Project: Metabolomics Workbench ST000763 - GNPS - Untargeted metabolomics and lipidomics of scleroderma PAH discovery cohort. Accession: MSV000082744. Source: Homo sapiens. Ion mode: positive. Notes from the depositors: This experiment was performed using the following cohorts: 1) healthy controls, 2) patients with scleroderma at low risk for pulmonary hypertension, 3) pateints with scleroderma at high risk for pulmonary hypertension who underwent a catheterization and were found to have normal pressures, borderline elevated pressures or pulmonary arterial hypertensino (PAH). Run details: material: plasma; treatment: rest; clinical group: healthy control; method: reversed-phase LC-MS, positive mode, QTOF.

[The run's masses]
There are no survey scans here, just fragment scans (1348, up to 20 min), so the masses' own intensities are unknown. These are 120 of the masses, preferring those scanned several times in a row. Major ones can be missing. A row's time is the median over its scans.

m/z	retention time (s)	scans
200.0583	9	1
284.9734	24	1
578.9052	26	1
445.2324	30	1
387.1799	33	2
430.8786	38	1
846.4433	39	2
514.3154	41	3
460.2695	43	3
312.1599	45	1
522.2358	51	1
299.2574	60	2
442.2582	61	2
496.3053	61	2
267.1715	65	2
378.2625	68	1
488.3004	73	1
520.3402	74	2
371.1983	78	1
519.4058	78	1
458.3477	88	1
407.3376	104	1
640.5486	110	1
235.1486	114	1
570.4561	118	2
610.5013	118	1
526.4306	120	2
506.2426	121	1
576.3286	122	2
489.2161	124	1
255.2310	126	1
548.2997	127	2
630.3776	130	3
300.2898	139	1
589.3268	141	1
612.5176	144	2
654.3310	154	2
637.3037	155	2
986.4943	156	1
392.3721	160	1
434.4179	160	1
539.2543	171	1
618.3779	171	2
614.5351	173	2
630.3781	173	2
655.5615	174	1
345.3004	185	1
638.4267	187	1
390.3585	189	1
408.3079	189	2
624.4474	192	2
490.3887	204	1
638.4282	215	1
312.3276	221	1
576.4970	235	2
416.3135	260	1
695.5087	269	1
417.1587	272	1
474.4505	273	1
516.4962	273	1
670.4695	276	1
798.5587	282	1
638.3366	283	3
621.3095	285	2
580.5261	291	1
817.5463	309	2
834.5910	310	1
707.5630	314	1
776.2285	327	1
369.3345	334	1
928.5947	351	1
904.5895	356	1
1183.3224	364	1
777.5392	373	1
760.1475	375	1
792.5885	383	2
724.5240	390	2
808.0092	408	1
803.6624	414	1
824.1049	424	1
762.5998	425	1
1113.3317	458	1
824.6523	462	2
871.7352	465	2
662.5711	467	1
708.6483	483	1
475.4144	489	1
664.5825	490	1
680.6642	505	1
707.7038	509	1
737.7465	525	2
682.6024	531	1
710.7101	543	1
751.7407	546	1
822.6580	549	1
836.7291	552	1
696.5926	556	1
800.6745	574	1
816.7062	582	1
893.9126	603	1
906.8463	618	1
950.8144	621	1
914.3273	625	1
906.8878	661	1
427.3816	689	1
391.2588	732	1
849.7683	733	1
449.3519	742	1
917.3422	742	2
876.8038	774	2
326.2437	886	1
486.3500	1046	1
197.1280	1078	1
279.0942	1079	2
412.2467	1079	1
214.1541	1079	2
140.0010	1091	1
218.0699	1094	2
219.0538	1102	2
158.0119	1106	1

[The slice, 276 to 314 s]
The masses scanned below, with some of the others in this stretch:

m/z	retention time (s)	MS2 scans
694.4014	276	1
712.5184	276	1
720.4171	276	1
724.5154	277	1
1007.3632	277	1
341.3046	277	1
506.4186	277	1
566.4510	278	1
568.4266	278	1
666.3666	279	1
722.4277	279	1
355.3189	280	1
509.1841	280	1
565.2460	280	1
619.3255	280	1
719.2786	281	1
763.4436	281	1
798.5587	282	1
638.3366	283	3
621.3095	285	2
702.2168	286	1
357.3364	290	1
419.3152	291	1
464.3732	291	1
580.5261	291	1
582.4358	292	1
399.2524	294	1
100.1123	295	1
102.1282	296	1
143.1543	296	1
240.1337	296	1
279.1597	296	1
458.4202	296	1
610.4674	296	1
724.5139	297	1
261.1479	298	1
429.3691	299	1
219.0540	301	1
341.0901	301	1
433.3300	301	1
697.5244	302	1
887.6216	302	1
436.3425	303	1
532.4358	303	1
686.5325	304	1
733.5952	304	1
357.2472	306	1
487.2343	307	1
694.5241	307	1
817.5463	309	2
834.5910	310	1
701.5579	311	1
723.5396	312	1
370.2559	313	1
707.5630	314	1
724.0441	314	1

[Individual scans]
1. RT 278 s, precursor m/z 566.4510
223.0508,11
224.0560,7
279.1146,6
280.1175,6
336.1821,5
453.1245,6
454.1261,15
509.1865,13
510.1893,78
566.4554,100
Tentative composition C30H65NO6P+.

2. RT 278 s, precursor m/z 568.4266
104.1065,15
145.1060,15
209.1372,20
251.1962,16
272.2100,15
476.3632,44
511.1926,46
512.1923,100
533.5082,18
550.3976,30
By mass alone: 104.1065 C5H14NO+.

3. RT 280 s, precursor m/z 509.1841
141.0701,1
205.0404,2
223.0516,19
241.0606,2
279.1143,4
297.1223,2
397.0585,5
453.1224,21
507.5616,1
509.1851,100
Reads as metal adduct ion.

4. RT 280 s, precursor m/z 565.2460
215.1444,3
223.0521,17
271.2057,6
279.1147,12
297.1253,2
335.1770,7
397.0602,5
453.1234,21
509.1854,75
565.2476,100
Tentative composition C29H43O7P2+.
Peaks: m/z 565.2476 C29H43O7P2+ (precursor) | m/z 509.1854 C25H35O7P2+ | m/z 453.1234 C21H27O7P2+ | m/z 397.0602 C17H19O7P2+ | m/z 279.1147 C15H20O3P+ | m/z 271.2057 C19H27O+ | m/z 223.0521 C11H12O3P+ | m/z 215.1444 C15H19O+

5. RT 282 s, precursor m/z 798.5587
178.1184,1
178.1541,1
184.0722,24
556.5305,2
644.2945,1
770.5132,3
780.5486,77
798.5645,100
Tentative composition C44H81NO9P+. This scan alone may not settle the call.

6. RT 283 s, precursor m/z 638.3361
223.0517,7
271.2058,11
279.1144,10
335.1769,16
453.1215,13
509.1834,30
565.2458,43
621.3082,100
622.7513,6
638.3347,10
Tentative composition C33H54NO7P2+.
Candidates for C33H50O7P2 [M+NH4]+, with the chance of each: CC(C)(C)c1ccc(OP2OCC3(CO2)COP(=O)(Oc2ccc(C(C)(C)C)cc2C(C)(C)C)OC3)c(C(C)(C)C)c1, p=39% | not listed, p=61%
Peaks: m/z 638.3347 C33H54NO7P2+ (precursor) | m/z 621.3082 C33H51O7P2+ | m/z 565.2458 C29H43O7P2+ | m/z 509.1834 C25H35O7P2+ | m/z 453.1215 C21H27O7P2+ | m/z 279.1144 C15H20O3P+ | m/z 271.2058 C19H27O+ | m/z 223.0517 C11H12O3P+

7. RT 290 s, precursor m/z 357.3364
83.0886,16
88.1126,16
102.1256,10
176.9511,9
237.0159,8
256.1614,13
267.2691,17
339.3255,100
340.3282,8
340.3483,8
Tentative composition C22H45O3+. This ion alone may not settle the call.
Peaks: m/z 339.3255 C22H43O2+ | m/z 267.2691 C18H35O+

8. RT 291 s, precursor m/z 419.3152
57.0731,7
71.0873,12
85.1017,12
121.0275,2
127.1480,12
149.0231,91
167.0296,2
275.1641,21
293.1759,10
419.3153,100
The ion is C26H43O4+. Likely class: Benzene and substituted derivatives.
Peaks: m/z 419.3153 C26H43O4+ (precursor) | m/z 293.1759 C17H25O4+ | m/z 275.1641 C17H23O3+ | m/z 149.0231 C8H5O3+ | m/z 127.1480 C9H19+ | m/z 85.1017 C6H13+

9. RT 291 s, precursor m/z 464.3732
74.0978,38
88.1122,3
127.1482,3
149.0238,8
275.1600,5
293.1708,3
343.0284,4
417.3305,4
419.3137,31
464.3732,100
Tentative composition C28H50NO4+. This scan alone may not settle the call.

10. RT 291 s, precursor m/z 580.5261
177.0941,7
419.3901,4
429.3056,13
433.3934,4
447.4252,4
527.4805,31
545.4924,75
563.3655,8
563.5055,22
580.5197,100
Losses from the precursor: H2O + NH3 to 545.4924. Ranked ion formulas (unconfirmed): C36H70NO4+ 0.25.

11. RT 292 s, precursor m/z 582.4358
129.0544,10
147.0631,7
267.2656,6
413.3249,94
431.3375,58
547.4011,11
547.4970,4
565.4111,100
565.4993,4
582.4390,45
Tentative composition C33H60NO7+.
Peaks: m/z 582.4390 C33H60NO7+ (precursor) | m/z 565.4111 C33H57O7+ | m/z 547.4011 C33H55O6+ | m/z 431.3375 C24H47O6+ | m/z 413.3249 C24H45O5+ | m/z 129.0544 C6H9O3+

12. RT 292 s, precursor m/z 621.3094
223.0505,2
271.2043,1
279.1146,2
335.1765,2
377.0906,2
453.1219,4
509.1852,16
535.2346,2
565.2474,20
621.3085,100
Ion C33H51O7P2+, likely [M+H]+ of C33H50O7P2; structure open. Likely class: Benzene and substituted derivatives.
Peaks: m/z 621.3085 C33H51O7P2+ (precursor) | m/z 565.2474 C29H43O7P2+ | m/z 535.2346 C28H41O6P2+ | m/z 509.1852 C25H35O7P2+ | m/z 453.1219 C21H27O7P2+ | m/z 377.0906 C15H23O7P2+ | m/z 279.1146 C15H20O3P+ | m/z 271.2043 C19H27O+ | m/z 223.0505 C4H17O6P2+

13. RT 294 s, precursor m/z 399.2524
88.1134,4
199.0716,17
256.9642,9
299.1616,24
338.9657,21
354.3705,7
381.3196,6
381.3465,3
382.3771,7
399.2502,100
Likely Tri(butoxyethyl)phosphate, CCCCOCCOP(=O)(OCCOCCCC)OCCOCCCC or a close isomer (C18H39O7P, [M+H]+).

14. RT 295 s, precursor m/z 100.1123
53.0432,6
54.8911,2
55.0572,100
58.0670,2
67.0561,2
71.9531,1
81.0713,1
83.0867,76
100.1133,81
The ion is C6H14N+.

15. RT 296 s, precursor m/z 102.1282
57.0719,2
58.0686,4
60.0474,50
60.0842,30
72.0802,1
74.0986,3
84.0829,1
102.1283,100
Tentative composition C6H16N+.

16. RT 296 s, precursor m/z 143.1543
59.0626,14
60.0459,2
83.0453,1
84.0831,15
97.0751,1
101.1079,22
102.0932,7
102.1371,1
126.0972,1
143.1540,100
Tentative composition C8H19N2+. This ion alone may not settle the call.

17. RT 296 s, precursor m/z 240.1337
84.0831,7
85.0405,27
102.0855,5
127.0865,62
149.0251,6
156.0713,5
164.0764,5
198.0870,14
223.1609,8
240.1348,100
Losses from the precursor: C3H6 to 198.0870. By mass alone: 85.0405 C3H5N2O+. Ranked ion formulas (unconfirmed): C11H18N3O3+ 0.21.

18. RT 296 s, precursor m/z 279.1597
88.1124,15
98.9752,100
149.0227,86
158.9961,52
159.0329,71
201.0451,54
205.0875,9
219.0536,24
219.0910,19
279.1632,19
Probably not a sample metabolite as such: calcium adduct ion, CaC10H27N2O4+.

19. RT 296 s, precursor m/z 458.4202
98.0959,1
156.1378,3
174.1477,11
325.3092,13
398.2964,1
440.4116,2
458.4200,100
Ion C27H56NO4+, likely [M+H]+ of C27H55NO4; structure open. Likely class: Fatty Acyls.
Candidates for C27H55NO4 [M+H]+, with the chance of each: CCCCCCCCCCCCCCCCCC(=O)OC(C)CN(CC(C)O)CC(C)O (in silico), p=10% | not listed, p=90%
Peaks: m/z 458.4200 C27H56NO4+ (precursor) | m/z 440.4116 C27H54NO3+ | m/z 325.3092 C21H41O2+ | m/z 156.1378 C9H18NO+ | m/z 98.0959 C6H12N+

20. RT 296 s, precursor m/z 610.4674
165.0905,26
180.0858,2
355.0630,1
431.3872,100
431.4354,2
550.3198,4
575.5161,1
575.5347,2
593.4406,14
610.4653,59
[M+NH4]+ of C35H60O7; a weak lead is Cc1c(C)c2c(c(C)c1OC1OC(CO)C(O)C(O)C1O)CCC(C)(CCCC(C)CCCC(C)CCCC(C)C)O2 or something close to it.
Peaks: m/z 610.4653 C35H64NO7+ (precursor) | m/z 593.4406 C35H61O7+ | m/z 431.3872 C29H51O2+ | m/z 165.0905 C10H13O2+

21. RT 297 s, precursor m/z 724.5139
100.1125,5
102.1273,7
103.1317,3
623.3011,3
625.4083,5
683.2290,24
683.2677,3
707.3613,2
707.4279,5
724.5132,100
By mass alone: 102.1273 C6H16N+, 100.1125 C6H14N+.

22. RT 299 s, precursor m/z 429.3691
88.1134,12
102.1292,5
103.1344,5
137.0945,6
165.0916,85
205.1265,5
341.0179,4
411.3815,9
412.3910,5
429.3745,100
Tentative composition C29H49O2+. This scan alone may not settle the call.
Peaks: m/z 429.3745 C29H49O2+ (precursor) | m/z 165.0916 C10H13O2+

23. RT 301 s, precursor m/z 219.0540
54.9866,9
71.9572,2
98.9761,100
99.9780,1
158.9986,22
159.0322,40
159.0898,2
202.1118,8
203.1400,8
Reads as metal adduct ion.

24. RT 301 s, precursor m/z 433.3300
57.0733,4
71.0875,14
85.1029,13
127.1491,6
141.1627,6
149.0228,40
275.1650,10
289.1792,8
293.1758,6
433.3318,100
Ion C27H45O4+, likely [M+H]+ of C27H44O4; structure open. This scan alone may not settle the call.
Candidates for C27H44O4 [M+H]+, with the chance of each: CC(CCCOC(=O)c1ccccc1C(=O)OCCC(C)CC(C)(C)C)CC(C)(C)C (in silico), p=7% | CCCOC(=O)CCC(C)C1CCC2C3CCC4CC(=O)CCC4(C)C3CC(O)C12C, p=4% | CC(C)CCCCCCCOC(=O)c1ccccc1C(=O)OCCCCCCC(C)C, p=3% | not listed, p=86%
Peaks: m/z 433.3318 C27H45O4+ (precursor) | m/z 293.1758 C17H25O4+ | m/z 289.1792 C18H25O3+ | m/z 275.1650 C17H23O3+ | m/z 149.0228 C8H5O3+ | m/z 127.1491 C9H19+

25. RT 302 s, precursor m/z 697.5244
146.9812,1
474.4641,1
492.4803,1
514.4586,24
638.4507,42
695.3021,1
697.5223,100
[M+Na]+ of SM 32:1;O2, C37H75N2O6P.
Peaks: m/z 697.5223 C37H75N2NaO6P+ (precursor) | m/z 638.4507 C34H66NNaO6P+ | m/z 514.4586 C32H61NNaO2+

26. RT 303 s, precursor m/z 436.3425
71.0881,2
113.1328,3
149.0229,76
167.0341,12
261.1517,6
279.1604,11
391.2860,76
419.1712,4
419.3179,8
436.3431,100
Ion C26H46NO4+, likely [M+NH4]+ of C26H42O4; structure open. Likely class: Benzene and substituted derivatives.
Peaks: m/z 436.3431 C26H46NO4+ (precursor) | m/z 419.3179 C26H43O4+ | m/z 391.2860 C24H39O4+ | m/z 279.1604 C16H23O4+ | m/z 167.0341 C8H7O4+ | m/z 149.0229 C8H5O3+

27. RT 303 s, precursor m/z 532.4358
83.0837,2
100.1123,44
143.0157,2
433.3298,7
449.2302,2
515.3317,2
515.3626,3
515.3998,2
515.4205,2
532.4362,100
Ranked ion formulas (unconfirmed): C33H58NO4+ 0.64. Assuming C33H58NO4+: peaks explained: 433.3298 C27H45O4+, 100.1123 C6H14N+.

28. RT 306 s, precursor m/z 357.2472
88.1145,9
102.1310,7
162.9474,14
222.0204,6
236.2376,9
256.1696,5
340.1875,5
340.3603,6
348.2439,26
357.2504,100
Unknown.

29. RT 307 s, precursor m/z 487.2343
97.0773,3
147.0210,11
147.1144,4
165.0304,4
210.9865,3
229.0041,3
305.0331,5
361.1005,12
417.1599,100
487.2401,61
Ion C24H41O6P2+, likely [M+H]+ of C24H40O6P2; structure open.
Candidates for C24H40O6P2 [M+H]+, with the chance of each: CC(C)(C)COP1OCC2(CO1)COP(Oc1ccc(C(C)(C)C)cc1C(C)(C)C)OC2 (in silico), p=20% | not listed, p=80%
Peaks: m/z 487.2401 C24H41O6P2+ (precursor) | m/z 417.1599 C19H31O6P2+ | m/z 305.0331 C11H15O6P2+ | m/z 147.0210 C5H8O3P+

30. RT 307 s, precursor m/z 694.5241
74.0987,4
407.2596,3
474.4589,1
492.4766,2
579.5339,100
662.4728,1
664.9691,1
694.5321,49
Reads as inorganic or metal-containing ion. This scan alone may not settle the call.

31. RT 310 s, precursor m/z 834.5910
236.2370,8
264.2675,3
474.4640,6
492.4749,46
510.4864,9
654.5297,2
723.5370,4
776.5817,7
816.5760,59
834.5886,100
The ion is C44H84NO13+.

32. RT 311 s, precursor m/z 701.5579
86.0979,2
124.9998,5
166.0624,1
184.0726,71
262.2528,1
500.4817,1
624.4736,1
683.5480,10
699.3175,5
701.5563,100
Lipid: SM 34:2;O2 (C39H77N2O6P, [M+H]+).
Peaks: m/z 701.5563 C39H78N2O6P+ (precursor) | m/z 683.5480 C39H76N2O5P+ | m/z 184.0726 C5H15NO4P+ | m/z 124.9998 C2H6O4P+

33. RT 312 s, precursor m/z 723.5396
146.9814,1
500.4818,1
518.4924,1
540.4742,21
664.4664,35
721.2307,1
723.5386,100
Appears at about the same time as scan 32, and together they fit one molecule, C39H77N2O6P, as [M+H]+ there and [M+Na]+ here. A weak lead: SM 34:2;O2, C39H77N2O6P, [M+Na]+.
Peaks: m/z 723.5386 C39H77N2NaO6P+ (precursor) | m/z 664.4664 C36H68NNaO6P+ | m/z 540.4742 C34H63NNaO2+

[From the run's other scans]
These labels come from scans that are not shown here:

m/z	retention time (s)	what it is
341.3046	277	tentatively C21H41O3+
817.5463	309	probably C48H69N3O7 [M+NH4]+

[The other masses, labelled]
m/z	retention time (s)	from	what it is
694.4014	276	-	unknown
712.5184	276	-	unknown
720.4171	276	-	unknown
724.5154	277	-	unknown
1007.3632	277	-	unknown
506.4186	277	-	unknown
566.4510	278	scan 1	tentatively C30H65NO6P+
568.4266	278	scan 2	unknown
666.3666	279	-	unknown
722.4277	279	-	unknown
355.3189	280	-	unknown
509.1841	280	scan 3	probably a metal adduct ion
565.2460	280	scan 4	tentatively C29H43O7P2+
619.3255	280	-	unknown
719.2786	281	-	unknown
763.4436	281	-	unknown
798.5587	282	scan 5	tentatively C44H81NO9P+
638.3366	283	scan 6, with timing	probably [M+NH4]+ of the molecule that gives 621.3095 (C33H50O7P2)
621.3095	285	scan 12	probably C33H50O7P2 [M+H]+
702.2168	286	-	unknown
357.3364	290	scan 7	tentatively C22H45O3+
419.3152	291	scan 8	C26H43O4+
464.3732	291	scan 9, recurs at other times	tentatively C28H50NO4+ (perhaps background, or a peak's tail)
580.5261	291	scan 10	unknown
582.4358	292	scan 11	tentatively C33H60NO7+
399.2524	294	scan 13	likely Tri(butoxyethyl)phosphate or an isomer, C18H39O7P [M+H]+, usually a lab contaminant
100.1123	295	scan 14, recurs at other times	probably C6H14N+ (perhaps background, or a peak's tail)
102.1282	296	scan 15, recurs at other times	tentatively C6H16N+ (perhaps background, or a peak's tail)
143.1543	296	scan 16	tentatively C8H19N2+
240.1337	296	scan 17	unknown
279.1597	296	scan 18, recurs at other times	probably a calcium adduct ion (perhaps background, or a peak's tail)
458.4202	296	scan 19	probably C27H55NO4 [M+H]+
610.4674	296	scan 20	tentatively Cc1c(C)c2c(c(C)c1OC1OC(CO)C(O)C(O)C1O)CCC(C)(CCCC(C)CCCC(C)CCCC(C)C)O2 or an isomer, C35H60O7 [M+NH4]+
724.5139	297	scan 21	unknown
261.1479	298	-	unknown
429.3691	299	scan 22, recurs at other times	tentatively C29H49O2+ (perhaps background, or a peak's tail)
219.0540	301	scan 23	probably a metal adduct ion
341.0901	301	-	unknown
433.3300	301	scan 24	probably C27H44O4 [M+H]+
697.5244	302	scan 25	SM 32:1;O2, C37H75N2O6P [M+Na]+
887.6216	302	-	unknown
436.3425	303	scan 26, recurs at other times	probably C26H42O4 [M+NH4]+ (perhaps background, or a peak's tail)
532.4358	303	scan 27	unknown
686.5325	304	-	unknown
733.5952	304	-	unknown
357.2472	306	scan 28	unknown
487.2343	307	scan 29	probably C24H40O6P2 [M+H]+
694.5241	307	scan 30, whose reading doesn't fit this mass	unknown
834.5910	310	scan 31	probably C44H84NO13+
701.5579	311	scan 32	SM 34:2;O2, C39H77N2O6P [M+H]+
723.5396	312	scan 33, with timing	probably [M+Na]+ of the molecule that gives 701.5579 (SM 34:2;O2)
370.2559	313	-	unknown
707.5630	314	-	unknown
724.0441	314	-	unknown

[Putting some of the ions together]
- At 285 s, 2 masses probably come from one molecule, C33H50O7P2: 621.3095 [M+H]+ and 638.3366 [M+NH4]+.
- At 311 s, 2 masses probably come from one molecule, SM 34:2;O2 (C39H77N2O6P): 701.5579 [M+H]+ and 723.5396 [M+Na]+.